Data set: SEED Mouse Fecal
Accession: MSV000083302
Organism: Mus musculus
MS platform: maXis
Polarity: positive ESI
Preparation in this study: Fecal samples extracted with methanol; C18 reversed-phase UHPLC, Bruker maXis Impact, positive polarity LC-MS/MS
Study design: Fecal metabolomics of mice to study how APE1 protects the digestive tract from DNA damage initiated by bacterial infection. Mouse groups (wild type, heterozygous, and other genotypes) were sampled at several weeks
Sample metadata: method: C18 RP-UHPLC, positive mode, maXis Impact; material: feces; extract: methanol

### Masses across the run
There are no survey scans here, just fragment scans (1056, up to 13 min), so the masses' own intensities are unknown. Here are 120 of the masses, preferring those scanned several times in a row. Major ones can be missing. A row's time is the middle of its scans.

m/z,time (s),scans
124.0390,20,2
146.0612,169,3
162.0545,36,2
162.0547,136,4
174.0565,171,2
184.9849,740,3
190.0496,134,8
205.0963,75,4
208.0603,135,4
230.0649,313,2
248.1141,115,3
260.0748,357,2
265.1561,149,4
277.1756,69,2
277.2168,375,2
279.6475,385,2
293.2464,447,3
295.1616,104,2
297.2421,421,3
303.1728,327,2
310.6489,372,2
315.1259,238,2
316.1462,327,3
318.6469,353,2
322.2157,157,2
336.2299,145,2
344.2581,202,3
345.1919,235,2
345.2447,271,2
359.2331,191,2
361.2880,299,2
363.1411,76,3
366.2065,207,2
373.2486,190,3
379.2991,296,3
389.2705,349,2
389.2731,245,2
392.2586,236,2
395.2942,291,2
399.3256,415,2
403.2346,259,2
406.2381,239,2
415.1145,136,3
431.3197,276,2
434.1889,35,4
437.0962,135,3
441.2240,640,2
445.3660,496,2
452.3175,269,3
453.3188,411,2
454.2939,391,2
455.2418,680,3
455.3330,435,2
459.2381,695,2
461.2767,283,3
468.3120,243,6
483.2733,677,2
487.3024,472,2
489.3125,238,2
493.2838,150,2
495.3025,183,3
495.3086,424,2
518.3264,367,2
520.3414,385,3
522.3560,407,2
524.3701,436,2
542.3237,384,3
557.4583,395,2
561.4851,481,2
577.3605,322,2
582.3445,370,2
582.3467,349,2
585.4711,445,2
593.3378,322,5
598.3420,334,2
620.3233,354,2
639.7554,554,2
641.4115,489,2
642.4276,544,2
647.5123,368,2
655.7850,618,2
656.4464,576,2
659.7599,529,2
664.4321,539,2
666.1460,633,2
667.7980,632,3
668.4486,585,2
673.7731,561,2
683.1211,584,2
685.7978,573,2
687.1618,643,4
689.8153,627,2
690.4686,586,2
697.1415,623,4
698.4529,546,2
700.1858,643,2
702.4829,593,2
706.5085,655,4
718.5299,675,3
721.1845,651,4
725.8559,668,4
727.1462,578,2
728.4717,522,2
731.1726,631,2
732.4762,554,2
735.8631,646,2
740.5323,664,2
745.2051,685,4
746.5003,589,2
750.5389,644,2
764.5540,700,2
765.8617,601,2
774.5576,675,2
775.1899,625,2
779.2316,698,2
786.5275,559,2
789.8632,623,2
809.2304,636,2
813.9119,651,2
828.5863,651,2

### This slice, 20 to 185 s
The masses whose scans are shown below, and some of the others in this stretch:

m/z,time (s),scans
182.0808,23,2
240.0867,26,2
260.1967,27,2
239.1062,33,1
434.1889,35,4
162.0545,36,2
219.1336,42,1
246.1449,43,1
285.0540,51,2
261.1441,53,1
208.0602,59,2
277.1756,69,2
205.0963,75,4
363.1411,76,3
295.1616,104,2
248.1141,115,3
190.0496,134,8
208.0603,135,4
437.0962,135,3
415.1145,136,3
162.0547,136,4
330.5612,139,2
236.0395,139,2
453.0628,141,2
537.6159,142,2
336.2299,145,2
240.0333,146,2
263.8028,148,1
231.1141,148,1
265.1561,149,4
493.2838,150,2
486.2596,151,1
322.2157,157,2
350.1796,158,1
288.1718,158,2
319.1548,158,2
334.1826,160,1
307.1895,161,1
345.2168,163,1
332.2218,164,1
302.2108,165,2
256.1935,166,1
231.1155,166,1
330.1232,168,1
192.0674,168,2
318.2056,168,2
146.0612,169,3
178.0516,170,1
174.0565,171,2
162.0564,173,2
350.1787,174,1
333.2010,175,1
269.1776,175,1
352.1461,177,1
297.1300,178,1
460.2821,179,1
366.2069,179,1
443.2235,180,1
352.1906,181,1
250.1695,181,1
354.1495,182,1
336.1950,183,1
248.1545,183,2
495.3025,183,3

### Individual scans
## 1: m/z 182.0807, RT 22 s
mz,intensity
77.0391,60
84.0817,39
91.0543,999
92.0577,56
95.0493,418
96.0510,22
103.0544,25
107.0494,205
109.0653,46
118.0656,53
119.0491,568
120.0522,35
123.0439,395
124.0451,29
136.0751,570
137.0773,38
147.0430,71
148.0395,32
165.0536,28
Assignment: Likely Tyrosine, NC(Cc1ccc(O)cc1)C(=O)O (C9H11NO3, [M+H]+). (p = 0.90).
Chance of each structure for C9H11NO3 [M+H]+:
  0.90 Tyrosine, NC(Cc1ccc(O)cc1)C(=O)O
  0.10 other
Peaks:
  147.0430: C9H7O2+
  136.0751: C8H10NO+ tyrosine immonium
  123.0439: C7H7O2+
  119.0491: C8H7O+
  118.0656: C8H8N+
  109.0653: C7H9O+ from *Cc1ccc(O)cc1
  107.0494: C7H7O+ hydroxybenzyl
  95.0493: C6H7O+ from *c1ccc(O)cc1
  91.0543: C7H7+ benzyl/tropylium
  77.0391: C6H5+ phenyl

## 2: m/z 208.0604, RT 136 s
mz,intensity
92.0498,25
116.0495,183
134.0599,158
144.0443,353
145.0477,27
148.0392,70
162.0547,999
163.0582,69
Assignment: Likely formula C10H9NO4 ([M+H]+, ion C10H10NO4+). This scan alone may not settle the call. (p = 0.91).
Chance of each structure for C10H9NO4 [M+H]+:
  0.12 2-(7-hydroxy-2-oxo-1,3-dihydroindol-3-yl)acetic acid, O=C(O)CC1C(=O)Nc2c(O)cccc21
  0.04 2-(6-hydroxy-2-oxo-1,3-dihydroindol-3-yl)acetic acid, O=C(O)CC1C(=O)Nc2cc(O)ccc21
  0.03 2-(5-hydroxy-2-oxo-1,3-dihydroindol-3-yl)acetic acid, O=C(O)CC1C(=O)Nc2ccc(O)cc21 (in silico)
  0.81 other
Peaks:
  162.0547: C9H8NO2+
  148.0392: C8H6NO2+
  144.0443: C9H6NO+
  134.0599: C8H8NO+
  116.0495: C8H6N+

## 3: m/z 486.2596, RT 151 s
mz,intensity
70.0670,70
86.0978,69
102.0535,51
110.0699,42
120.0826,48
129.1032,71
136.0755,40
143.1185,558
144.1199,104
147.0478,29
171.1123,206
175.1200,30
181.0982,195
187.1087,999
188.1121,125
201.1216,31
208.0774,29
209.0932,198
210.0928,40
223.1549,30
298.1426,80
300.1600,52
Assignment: Likely formula C21H35N5O8 ([M+H]+, ion C21H36N5O8+). (p = 0.93).
Peaks:
  300.1600: C18H22NO3+
  209.0932: C10H13N2O3+
  187.1087: C8H15N2O3+
  181.0982: C9H13N2O2+
  171.1123: C8H15N2O2+
  143.1185: C7H15N2O+
  129.1032: C6H13N2O+
  120.0826: C8H10N+
  110.0699: C5H8N3+
  86.0978: C5H12N+
  70.0670: C4H8N+

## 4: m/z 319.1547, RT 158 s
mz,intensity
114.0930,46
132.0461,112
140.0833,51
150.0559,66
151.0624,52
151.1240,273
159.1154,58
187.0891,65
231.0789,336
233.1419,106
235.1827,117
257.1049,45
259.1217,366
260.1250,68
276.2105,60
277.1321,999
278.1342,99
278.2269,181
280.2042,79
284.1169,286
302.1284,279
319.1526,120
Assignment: Best ion formula, uncertain: C14H19N6O3+. This scan alone may not settle the call. (p = 0.69).
Peaks:
  319.1526: precursor
  302.1284: C14H16N5O3+
  284.1169: C14H14N5O2+
  277.1321: C13H17N4O3+
  259.1217: C13H15N4O2+
  257.1049: C13H13N4O2+
  233.1419: C12H17N4O+
  231.0789: C12H11N2O3+
  151.1240: C9H15N2+
  151.0624: C6H7N4O+
  150.0559: C8H8NO2+
  132.0461: C8H6NO+
  114.0930: C6H12NO+

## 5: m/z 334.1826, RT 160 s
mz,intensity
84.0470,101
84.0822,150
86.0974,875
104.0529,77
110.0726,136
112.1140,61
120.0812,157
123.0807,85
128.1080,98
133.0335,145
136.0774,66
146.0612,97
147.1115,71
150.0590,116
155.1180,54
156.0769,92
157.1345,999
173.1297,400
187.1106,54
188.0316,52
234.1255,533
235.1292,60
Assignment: Best ion formula, uncertain: C14H28N3O4S+. (p = 0.61).
Chance of each structure for C14H27N3O4S [M+H]+:
  0.20 Ala-Ile-Met, CCC(C)C(NC(=O)C(C)N)C(=O)NC(CCSC)C(=O)O
  0.11 Ala-Leu-Met, CSCCC(NC(=O)C(CC(C)C)NC(=O)C(C)N)C(=O)O
  0.09 Leu-Ala-Met, CSCCC(NC(=O)C(C)NC(=O)C(N)CC(C)C)C(=O)O
  0.09 Ile-Ala-Met, CCC(C)C(N)C(=O)NC(C)C(=O)NC(CCSC)C(=O)O
  0.51 other
Peaks:
  173.1297: C8H17N2O2+
  157.1345: C8H17N2O+
  156.0769: C6H10N3O2+
  155.1180: C8H15N2O+
  150.0590: C5H12NO2S+
  147.1115: C6H15N2O2+
  146.0612: C9H8NO+
  133.0335: C5H9O2S+
  128.1080: C7H14NO+
  123.0807: C8H11O+
  120.0812: C8H10N+
  112.1140: C7H14N+
  104.0529: C4H10NS+
  86.0974: C5H12N+
  84.0822: C5H10N+

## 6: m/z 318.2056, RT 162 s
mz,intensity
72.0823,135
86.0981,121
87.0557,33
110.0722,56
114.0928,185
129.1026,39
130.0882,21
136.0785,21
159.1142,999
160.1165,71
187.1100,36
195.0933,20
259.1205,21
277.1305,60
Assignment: Likely formula C14H27N3O5 ([M+H]+, ion C14H28N3O5+). (p = 0.85). Likely class: Carboxylic acids and derivatives. This scan alone may not settle the call.
Chance of each structure for C14H27N3O5 [M+H]+:
  0.06 Ser-Val-Leu, CC(C)CC(NC(=O)C(NC(=O)C(N)CO)C(C)C)C(=O)O
  0.04 Ser-Val-Ile, CCC(C)C(NC(=O)C(NC(=O)C(N)CO)C(C)C)C(=O)O
  0.90 other
Peaks:
  159.1142: C7H15N2O2+
  114.0928: C6H12NO+
  110.0722: C5H8N3+
  86.0981: C5H12N+
  72.0823: C4H10N+

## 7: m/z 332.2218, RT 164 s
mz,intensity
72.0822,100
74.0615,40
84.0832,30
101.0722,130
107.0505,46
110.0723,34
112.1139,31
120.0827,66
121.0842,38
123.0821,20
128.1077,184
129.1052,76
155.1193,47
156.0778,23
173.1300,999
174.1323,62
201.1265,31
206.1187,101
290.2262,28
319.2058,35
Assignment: Likely formula C15H29N3O5 ([M+H]+, ion C15H30N3O5+). (p = 0.97).
Chance of each structure for C15H29N3O5 [M+H]+:
  0.19 Thr-Val-Ile, CCC(C)C(NC(=O)C(NC(=O)C(N)C(C)O)C(C)C)C(=O)O
  0.17 Thr-Val-Leu, CC(C)CC(NC(=O)C(NC(=O)C(N)C(C)O)C(C)C)C(=O)O
  0.64 other
Peaks:
  206.1187: C12H16NO2+
  173.1300: C8H17N2O2+
  155.1193: C8H15N2O+
  128.1077: C7H14NO+
  120.0827: C8H10N+
  107.0505: C7H7O+
  101.0722: C4H9N2O+
  74.0615: C3H8NO+
  72.0822: C4H10N+

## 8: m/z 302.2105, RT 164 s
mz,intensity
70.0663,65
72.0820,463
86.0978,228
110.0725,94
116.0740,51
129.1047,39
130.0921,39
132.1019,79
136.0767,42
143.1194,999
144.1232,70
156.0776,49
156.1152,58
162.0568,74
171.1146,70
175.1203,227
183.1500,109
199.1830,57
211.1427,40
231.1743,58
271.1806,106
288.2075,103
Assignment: Likely formula C14H27N3O4 ([M+H]+, ion C14H28N3O4+). This scan alone may not settle the call. (p = 0.74).
Chance of each structure for C14H27N3O4 [M+H]+:
  0.09 Ala-Leu-Val, CC(C)CC(NC(=O)C(C)N)C(=O)NC(C(=O)O)C(C)C
  0.08 Ala-Ile-Val, CCC(C)C(NC(=O)C(C)N)C(=O)NC(C(=O)O)C(C)C
  0.83 other
Peaks:
  199.1830: C11H23N2O+
  183.1500: C10H19N2O+
  171.1146: C8H15N2O2+
  162.0568: C9H8NO2+
  156.0776: C6H10N3O2+
  143.1194: C7H15N2O+
  136.0767: C8H10NO+
  132.1019: C6H14NO2+
  110.0725: C5H8N3+
  86.0978: C5H12N+
  72.0820: C4H10N+
  70.0663: C4H8N+

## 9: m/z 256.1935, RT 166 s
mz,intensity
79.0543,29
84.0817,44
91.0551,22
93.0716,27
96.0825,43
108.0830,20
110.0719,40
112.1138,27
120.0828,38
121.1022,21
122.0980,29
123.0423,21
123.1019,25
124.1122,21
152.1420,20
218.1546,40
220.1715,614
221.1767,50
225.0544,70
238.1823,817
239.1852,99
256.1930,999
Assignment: Best ion formula, uncertain: C14H26NO3+. This scan alone may not settle the call. (p = 0.64).
Peaks:
  256.1930: precursor
  238.1823: C14H24NO2+
  220.1715: C14H22NO+
  120.0828: C8H10N+
  96.0825: C6H10N+
  84.0817: C5H10N+

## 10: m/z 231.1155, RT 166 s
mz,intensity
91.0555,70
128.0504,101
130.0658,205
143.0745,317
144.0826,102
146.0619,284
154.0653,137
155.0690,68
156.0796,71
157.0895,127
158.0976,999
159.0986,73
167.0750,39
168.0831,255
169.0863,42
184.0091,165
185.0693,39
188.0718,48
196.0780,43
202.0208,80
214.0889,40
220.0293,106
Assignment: Likely Tetrahydroharman-3-carboxylic acid, CC1NC(C(=O)O)Cc2c1[nH]c1ccccc21 (C13H14N2O2, [M+H]+). (p = 0.83).
Chance of each structure for C13H14N2O2 [M+H]+:
  0.83 Tetrahydroharman-3-carboxylic acid, CC1NC(C(=O)O)Cc2c1[nH]c1ccccc21
  0.17 other
Peaks:
  214.0889: C13H12NO2+
  196.0780: C13H10NO+
  188.0718: C11H10NO2+
  158.0976: C11H12N+
  156.0796: C11H10N+
  154.0653: C11H8N+
  146.0619: C9H8NO+
  144.0826: C10H10N+
  130.0658: C9H8N+ indolylmethyl (quinolinium)
  128.0504: C9H6N+
  91.0555: C7H7+

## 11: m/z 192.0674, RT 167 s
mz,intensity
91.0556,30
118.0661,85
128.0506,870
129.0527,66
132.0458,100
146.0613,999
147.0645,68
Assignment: Ion formula C7H14NO3S+; adduct and structure open.

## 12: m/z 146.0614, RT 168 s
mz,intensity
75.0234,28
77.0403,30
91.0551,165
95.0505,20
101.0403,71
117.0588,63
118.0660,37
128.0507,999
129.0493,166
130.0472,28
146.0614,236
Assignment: Ion formula C9H8NO+; adduct and structure open. (p = 1.00). Likely class: Isoquinolines and derivatives.
Peaks:
  146.0614: precursor
  128.0507: C9H6N+
  101.0403: C8H5+
  91.0551: C7H7+

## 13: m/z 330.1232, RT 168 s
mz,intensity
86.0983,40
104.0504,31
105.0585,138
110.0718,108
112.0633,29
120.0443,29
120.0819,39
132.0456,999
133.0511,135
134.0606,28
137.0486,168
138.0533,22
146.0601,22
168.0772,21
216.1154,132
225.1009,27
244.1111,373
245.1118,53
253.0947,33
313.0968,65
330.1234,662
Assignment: Best ion formula, uncertain: C15H16N5O4+. This scan alone may not settle the call. (p = 0.63).
Peaks:
  330.1234: precursor
  313.0968: C15H13N4O4+
  244.1111: C13H14N3O2+
  132.0456: C8H6NO+
  110.0718: C5H8N3+

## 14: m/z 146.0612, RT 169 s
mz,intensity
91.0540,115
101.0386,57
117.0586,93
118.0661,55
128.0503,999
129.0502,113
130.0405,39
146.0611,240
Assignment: Ion formula C9H8NO+; adduct and structure open. (p = 1.00). Likely class: Isoquinolines and derivatives.
Peaks:
  146.0611: precursor
  128.0503: C9H6N+
  118.0661: C8H8N+
  101.0386: C8H5+
  91.0540: C7H7+

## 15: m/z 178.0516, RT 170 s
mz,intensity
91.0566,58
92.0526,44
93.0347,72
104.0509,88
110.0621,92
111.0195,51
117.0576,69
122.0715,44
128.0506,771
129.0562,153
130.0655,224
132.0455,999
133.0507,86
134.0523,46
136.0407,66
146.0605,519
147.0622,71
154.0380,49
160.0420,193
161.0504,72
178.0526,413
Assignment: Likely formula C9H7NO3 ([M+H]+, ion C9H8NO3+).

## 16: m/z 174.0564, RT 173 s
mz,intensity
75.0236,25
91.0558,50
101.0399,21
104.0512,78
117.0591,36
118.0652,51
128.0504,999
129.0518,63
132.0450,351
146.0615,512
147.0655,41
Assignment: Ion formula C10H8NO2+; adduct and structure open. (p = 1.00). Likely class: Indoles and derivatives.
Peaks:
  146.0615: C9H8NO+
  132.0450: C8H6NO+
  128.0504: C9H6N+
  118.0652: C8H8N+
  104.0512: C7H6N+
  91.0558: C7H7+

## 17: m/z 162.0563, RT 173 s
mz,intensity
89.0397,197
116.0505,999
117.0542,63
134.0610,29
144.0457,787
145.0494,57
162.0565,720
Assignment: Likely formula C9H7NO2 ([M+H]+, ion C9H8NO2+). (p = 0.99). Likely class: Quinolines and derivatives.
Peaks:
  162.0565: precursor
  144.0457: C9H6NO+
  116.0505: C8H6N+
  89.0397: C7H5+

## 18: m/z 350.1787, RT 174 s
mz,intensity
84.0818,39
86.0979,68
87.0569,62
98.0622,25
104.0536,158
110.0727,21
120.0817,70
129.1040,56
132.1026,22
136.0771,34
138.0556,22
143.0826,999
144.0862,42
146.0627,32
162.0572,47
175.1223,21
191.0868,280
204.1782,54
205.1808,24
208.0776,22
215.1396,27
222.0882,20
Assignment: Tentatively Ser-Met-Leu, CSCCC(NC(=O)C(N)CO)C(=O)NC(CC(C)C)C(=O)O or a related isomer (C14H27N3O5S, [M+H]+). (p = 0.51).
Chance of each structure for C14H27N3O5S [M+H]+:
  0.11 Ser-Met-Leu, CSCCC(NC(=O)C(N)CO)C(=O)NC(CC(C)C)C(=O)O
  0.05 Ser-Met-Ile, CCC(C)C(NC(=O)C(CCSC)NC(=O)C(N)CO)C(=O)O
  0.84 other
Peaks:
  204.1782: C11H26NS+
  191.0868: C7H15N2O2S+
  162.0572: C6H12NO2S+
  143.0826: C6H11N2O2+
  129.1040: C6H13N2O+
  120.0817: C8H10N+
  104.0536: C4H10NS+
  87.0569: C3H7N2O+
  86.0979: C5H12N+

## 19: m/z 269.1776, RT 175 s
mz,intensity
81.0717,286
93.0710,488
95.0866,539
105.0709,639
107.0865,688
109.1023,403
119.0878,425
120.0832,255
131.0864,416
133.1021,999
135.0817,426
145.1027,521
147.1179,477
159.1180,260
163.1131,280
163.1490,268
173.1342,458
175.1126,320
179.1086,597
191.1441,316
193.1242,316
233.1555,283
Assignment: Ion formula C15H25O4+; adduct and structure open. (p = 1.00).
Chance of each structure for C15H24O4 [M+H]+:
  0.06 Deoxydihydro-artemisinin, CC1CCC2C(C)C(O)OC3OC4(C)CCC1C32O4
  0.04 CC1CCC2C(C)COC3OC4(C)CCC1C32OO4
  0.90 other
Peaks:
  233.1555: C15H21O2+
  193.1242: C12H17O2+
  191.1441: C13H19O+
  179.1086: C11H15O2+
  175.1126: C12H15O+
  173.1342: C13H17+
  163.1490: C12H19+
  163.1131: C11H15O+
  159.1180: C12H15+
  147.1179: C11H15+
  145.1027: C11H13+
  135.0817: C9H11O+
  133.1021: C10H13+
  131.0864: C10H11+
  109.1023: C8H13+
  107.0865: C8H11+
  105.0709: C8H9+
  95.0866: C7H11+
  93.0710: C7H9+
  81.0717: C6H9+

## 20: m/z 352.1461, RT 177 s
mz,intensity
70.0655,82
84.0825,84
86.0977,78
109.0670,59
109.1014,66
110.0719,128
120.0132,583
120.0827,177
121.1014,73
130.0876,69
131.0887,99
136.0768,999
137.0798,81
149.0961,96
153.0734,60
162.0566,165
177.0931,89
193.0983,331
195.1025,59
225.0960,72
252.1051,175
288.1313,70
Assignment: Best ion formula, uncertain: C14H26NO7S+. This scan alone may not settle the call. (p = 0.78).
Peaks:
  162.0566: C9H8NO2+
  153.0734: C9H13S+
  149.0961: C10H13O+
  136.0768: C8H10NO+
  131.0887: C7H15S+
  130.0876: C6H12NO2+
  121.1014: C9H13+
  120.0132: C3H6NO2S+
  109.1014: C8H13+
  86.0977: C5H12N+
  84.0825: C5H10N+
  70.0655: C4H8N+

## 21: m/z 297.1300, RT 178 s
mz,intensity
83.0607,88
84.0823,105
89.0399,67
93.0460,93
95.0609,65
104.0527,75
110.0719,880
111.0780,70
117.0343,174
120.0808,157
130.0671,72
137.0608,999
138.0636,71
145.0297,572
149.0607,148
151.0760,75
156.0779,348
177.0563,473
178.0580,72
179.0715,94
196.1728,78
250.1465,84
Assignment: Tentatively H-Met-Phe-OH, CSCCC(N)C(=O)NC(Cc1ccccc1)C(=O)O or a related isomer (C14H20N2O3S, [M+H]+). This scan alone may not settle the call. (p = 0.63).
Chance of each structure for C14H20N2O3S [M+H]+:
  0.38 H-Met-Phe-OH, CSCCC(N)C(=O)NC(Cc1ccccc1)C(=O)O
  0.62 other
Peaks:
  250.1465: C14H20NO3+
  179.0715: C10H11O3+
  151.0760: C9H11O2+
  149.0607: C9H9O2+
  145.0297: C9H5O2+
  137.0608: C8H9O2+
  120.0808: C8H10N+
  117.0343: C8H5O+
  104.0527: C4H10NS+
  95.0609: C5H7N2+
  93.0460: C5H5N2+
  89.0399: C7H5+
  84.0823: C5H10N+
  83.0607: C4H7N2+

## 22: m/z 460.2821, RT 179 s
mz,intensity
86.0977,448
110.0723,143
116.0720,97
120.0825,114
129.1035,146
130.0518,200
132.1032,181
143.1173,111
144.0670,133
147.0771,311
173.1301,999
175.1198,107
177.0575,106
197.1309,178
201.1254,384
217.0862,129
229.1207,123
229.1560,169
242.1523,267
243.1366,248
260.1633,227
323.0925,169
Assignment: Likely formula C20H37N5O7 ([M+H]+, ion C20H38N5O7+). (p = 0.87).
Peaks:
  260.1633: C11H22N3O4+
  229.1560: C11H21N2O3+
  217.0862: C13H13O3+
  175.1198: C6H15N4O2+
  173.1301: C8H17N2O2+
  147.0771: C5H11N2O3+
  144.0670: C6H10NO3+
  143.1173: C7H15N2O+
  132.1032: C6H14NO2+
  130.0518: C5H8NO3+
  129.1035: C6H13N2O+
  120.0825: C8H10N+
  116.0720: C5H10NO2+
  110.0723: C5H8N3+
  86.0977: C5H12N+

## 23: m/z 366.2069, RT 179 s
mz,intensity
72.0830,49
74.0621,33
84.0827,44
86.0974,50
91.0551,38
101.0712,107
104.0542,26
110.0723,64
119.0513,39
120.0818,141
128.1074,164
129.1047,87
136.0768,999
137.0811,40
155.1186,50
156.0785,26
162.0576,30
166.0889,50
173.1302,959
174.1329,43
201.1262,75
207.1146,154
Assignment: Likely formula C18H27N3O5 ([M+H]+, ion C18H28N3O5+). (p = 0.98).
Chance of each structure for C18H27N3O5 [M+H]+:
  0.05 Ala-Tyr-Leu, CC(C)CC(NC(=O)C(Cc1ccc(O)cc1)NC(=O)C(C)N)C(=O)O
  0.04 Ala-Tyr-Ile, CCC(C)C(NC(=O)C(Cc1ccc(O)cc1)NC(=O)C(C)N)C(=O)O
  0.04 Tyr-Ala-Leu, CC(C)CC(NC(=O)C(C)NC(=O)C(N)Cc1ccc(O)cc1)C(=O)O
  0.87 other
Peaks:
  207.1146: C11H15N2O2+
  173.1302: C8H17N2O2+
  155.1186: C8H15N2O+
  136.0768: C8H10NO+
  128.1074: C7H14NO+
  120.0818: C8H10N+
  110.0723: C5H8N3+
  101.0712: C4H9N2O+
  86.0974: C5H12N+
  84.0827: C5H10N+

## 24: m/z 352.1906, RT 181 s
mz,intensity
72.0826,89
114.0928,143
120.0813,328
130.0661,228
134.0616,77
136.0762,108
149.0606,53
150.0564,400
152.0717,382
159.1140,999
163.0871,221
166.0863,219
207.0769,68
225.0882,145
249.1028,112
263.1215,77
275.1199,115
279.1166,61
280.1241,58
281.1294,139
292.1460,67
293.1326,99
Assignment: Likely formula C17H25N3O5 ([M+H]+, ion C17H26N3O5+). (p = 0.98).
Chance of each structure for C17H25N3O5 [M+H]+:
  0.15 Val-Ser-Phe, CC(C)C(N)C(=O)NC(CO)C(=O)NC(Cc1ccccc1)C(=O)O
  0.06 Ser-Val-Phe, CC(C)C(NC(=O)C(N)CO)C(=O)NC(Cc1ccccc1)C(=O)O
  0.79 other
Peaks:
  281.1294: C17H17N2O2+
  249.1028: C16H13N2O+
  225.0882: C10H13N2O4+
  207.0769: C10H11N2O3+
  166.0863: C9H12NO2+
  163.0871: C9H11N2O+
  159.1140: C7H15N2O2+
  152.0717: C8H10NO2+
  150.0564: C8H8NO2+
  149.0606: C9H9O2+
  136.0762: C8H10NO+
  134.0616: C8H8NO+
  130.0661: C9H8N+
  120.0813: C8H10N+
  114.0928: C6H12NO+
  72.0826: C4H10N+

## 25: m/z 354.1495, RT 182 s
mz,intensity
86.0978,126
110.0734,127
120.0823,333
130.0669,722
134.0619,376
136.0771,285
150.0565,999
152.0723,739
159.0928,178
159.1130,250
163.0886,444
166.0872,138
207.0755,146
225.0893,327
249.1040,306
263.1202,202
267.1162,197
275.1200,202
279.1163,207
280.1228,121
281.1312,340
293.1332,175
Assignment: Likely formula C19H19N3O4 ([M+H]+, ion C19H20N3O4+). (p = 0.85).
Chance of each structure for C19H19N3O4 [M+H]+:
  0.46 Cc1ncc(CO)c(C2NC(C(=O)O)Cc3c2[nH]c2ccccc32)c1O
  0.09 Cc1ncc(CO)c(C=NC(Cc2c[nH]c3ccccc23)C(=O)O)c1O
  0.03 O=C(O)C1=CC(=CC=NC(Cc2c[nH]c3ccccc23)C(=O)O)CCN1
  0.42 other
Peaks:
  281.1312: C17H17N2O2+
  279.1163: C17H15N2O2+
  275.1200: C18H15N2O+
  267.1162: C16H15N2O2+
  263.1202: C17H15N2O+
  249.1040: C16H13N2O+
  207.0755: C10H11N2O3+
  166.0872: C9H12NO2+
  163.0886: C9H11N2O+
  159.0928: C10H11N2+
  152.0723: C8H10NO2+
  150.0565: C8H8NO2+
  136.0771: C8H10NO+
  134.0619: C8H8NO+
  130.0669: C9H8N+
  120.0823: C8H10N+
  86.0978: C5H12N+

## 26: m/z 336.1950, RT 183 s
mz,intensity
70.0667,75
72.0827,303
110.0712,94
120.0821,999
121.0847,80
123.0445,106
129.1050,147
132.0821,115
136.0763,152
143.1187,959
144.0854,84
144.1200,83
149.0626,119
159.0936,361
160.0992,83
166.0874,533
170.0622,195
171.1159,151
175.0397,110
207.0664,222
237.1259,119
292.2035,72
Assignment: Likely formula C17H25N3O4 ([M+H]+, ion C17H26N3O4+). (p = 0.96).
Chance of each structure for C17H25N3O4 [M+H]+:
  0.14 Gly-Leu-Phe, CC(C)CC(NC(=O)CN)C(=O)NC(Cc1ccccc1)C(=O)O
  0.06 Ala-Val-Phe, CC(N)C(=O)NC(C(=O)NC(Cc1ccccc1)C(=O)O)C(C)C
  0.06 Val-Ala-Phe, CC(NC(=O)C(N)C(C)C)C(=O)NC(Cc1ccccc1)C(=O)O
  0.03 Leu-Gly-Phe, CC(C)CC(N)C(=O)NCC(=O)NC(Cc1ccccc1)C(=O)O
  0.71 other
Peaks:
  292.2035: C16H26N3O2+
  207.0664: C11H11O4+
  175.0397: C10H7O3+
  171.1159: C13H15+
  170.0622: C11H8NO+
  166.0874: C9H12NO2+
  159.0936: C10H11N2+
  143.1187: C7H15N2O+
  136.0763: C8H10NO+
  132.0821: C9H10N+
  123.0445: C7H7O2+
  120.0821: C8H10N+
  110.0712: C5H8N3+
  72.0827: C4H10N+
  70.0667: C4H8N+

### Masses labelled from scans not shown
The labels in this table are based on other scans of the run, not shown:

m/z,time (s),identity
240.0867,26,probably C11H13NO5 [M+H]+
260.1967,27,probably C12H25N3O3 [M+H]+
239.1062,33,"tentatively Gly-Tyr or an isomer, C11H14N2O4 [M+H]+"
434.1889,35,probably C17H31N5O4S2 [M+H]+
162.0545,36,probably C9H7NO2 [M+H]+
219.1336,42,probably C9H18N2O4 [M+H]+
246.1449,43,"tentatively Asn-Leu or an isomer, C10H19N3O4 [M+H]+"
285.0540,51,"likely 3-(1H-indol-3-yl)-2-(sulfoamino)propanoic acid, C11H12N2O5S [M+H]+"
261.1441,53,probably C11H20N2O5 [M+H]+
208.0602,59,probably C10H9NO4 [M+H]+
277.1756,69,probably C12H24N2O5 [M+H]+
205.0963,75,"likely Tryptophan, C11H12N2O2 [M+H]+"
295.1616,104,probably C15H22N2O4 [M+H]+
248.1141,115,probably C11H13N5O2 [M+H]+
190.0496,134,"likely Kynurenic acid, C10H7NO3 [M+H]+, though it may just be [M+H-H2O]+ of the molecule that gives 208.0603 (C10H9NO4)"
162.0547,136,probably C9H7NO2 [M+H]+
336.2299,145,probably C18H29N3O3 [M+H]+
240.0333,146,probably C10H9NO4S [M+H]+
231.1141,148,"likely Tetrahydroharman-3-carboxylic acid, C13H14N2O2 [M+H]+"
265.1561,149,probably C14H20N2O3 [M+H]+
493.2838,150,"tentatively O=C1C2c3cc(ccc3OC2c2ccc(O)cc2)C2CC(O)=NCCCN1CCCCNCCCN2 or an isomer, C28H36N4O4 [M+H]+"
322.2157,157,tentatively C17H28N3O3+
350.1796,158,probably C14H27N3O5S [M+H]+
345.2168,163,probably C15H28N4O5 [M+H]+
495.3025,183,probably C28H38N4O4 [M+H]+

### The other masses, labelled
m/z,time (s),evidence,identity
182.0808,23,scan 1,"likely Tyrosine, C9H11NO3 [M+H]+"
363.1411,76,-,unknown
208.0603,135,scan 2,probably C10H9NO4 [M+H]+
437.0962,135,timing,probably [2M+Na]+ of the molecule that gives 208.0603 (C10H9NO4)
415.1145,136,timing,probably [2M+H]+ of the molecule that gives 208.0603 (C10H9NO4)
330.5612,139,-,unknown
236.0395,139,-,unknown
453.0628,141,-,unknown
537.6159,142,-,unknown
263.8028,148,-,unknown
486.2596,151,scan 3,probably C21H35N5O8 [M+H]+
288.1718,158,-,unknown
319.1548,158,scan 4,tentatively C14H19N6O3+
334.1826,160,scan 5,tentatively C14H28N3O4S+
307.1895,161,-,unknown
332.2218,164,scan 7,probably C15H29N3O5 [M+H]+
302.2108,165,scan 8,probably C14H27N3O4 [M+H]+
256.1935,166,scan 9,tentatively C14H26NO3+
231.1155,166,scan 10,"likely Tetrahydroharman-3-carboxylic acid, C13H14N2O2 [M+H]+"
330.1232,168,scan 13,tentatively C15H16N5O4+
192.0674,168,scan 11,probably C7H14NO3S+
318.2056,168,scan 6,probably C14H27N3O5 [M+H]+
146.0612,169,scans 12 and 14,C9H8NO+
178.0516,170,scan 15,probably C9H7NO3 [M+H]+
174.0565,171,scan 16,C10H8NO2+
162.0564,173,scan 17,probably C9H7NO2 [M+H]+
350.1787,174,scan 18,"tentatively Ser-Met-Leu or an isomer, C14H27N3O5S [M+H]+"
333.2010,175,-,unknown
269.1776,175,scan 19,C15H25O4+
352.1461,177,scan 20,tentatively C14H26NO7S+
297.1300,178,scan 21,"tentatively H-Met-Phe-OH or an isomer, C14H20N2O3S [M+H]+"
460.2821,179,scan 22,probably C20H37N5O7 [M+H]+
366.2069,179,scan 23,probably C18H27N3O5 [M+H]+
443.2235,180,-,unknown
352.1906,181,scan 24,probably C17H25N3O5 [M+H]+
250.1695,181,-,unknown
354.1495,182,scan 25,probably C19H19N3O4 [M+H]+
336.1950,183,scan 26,probably C17H25N3O4 [M+H]+
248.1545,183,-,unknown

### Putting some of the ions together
- At 135 s, 3 masses probably come from one molecule, C10H9NO4: 208.0603 [M+H]+, 415.1145 [2M+H]+ and 437.0962 [2M+Na]+.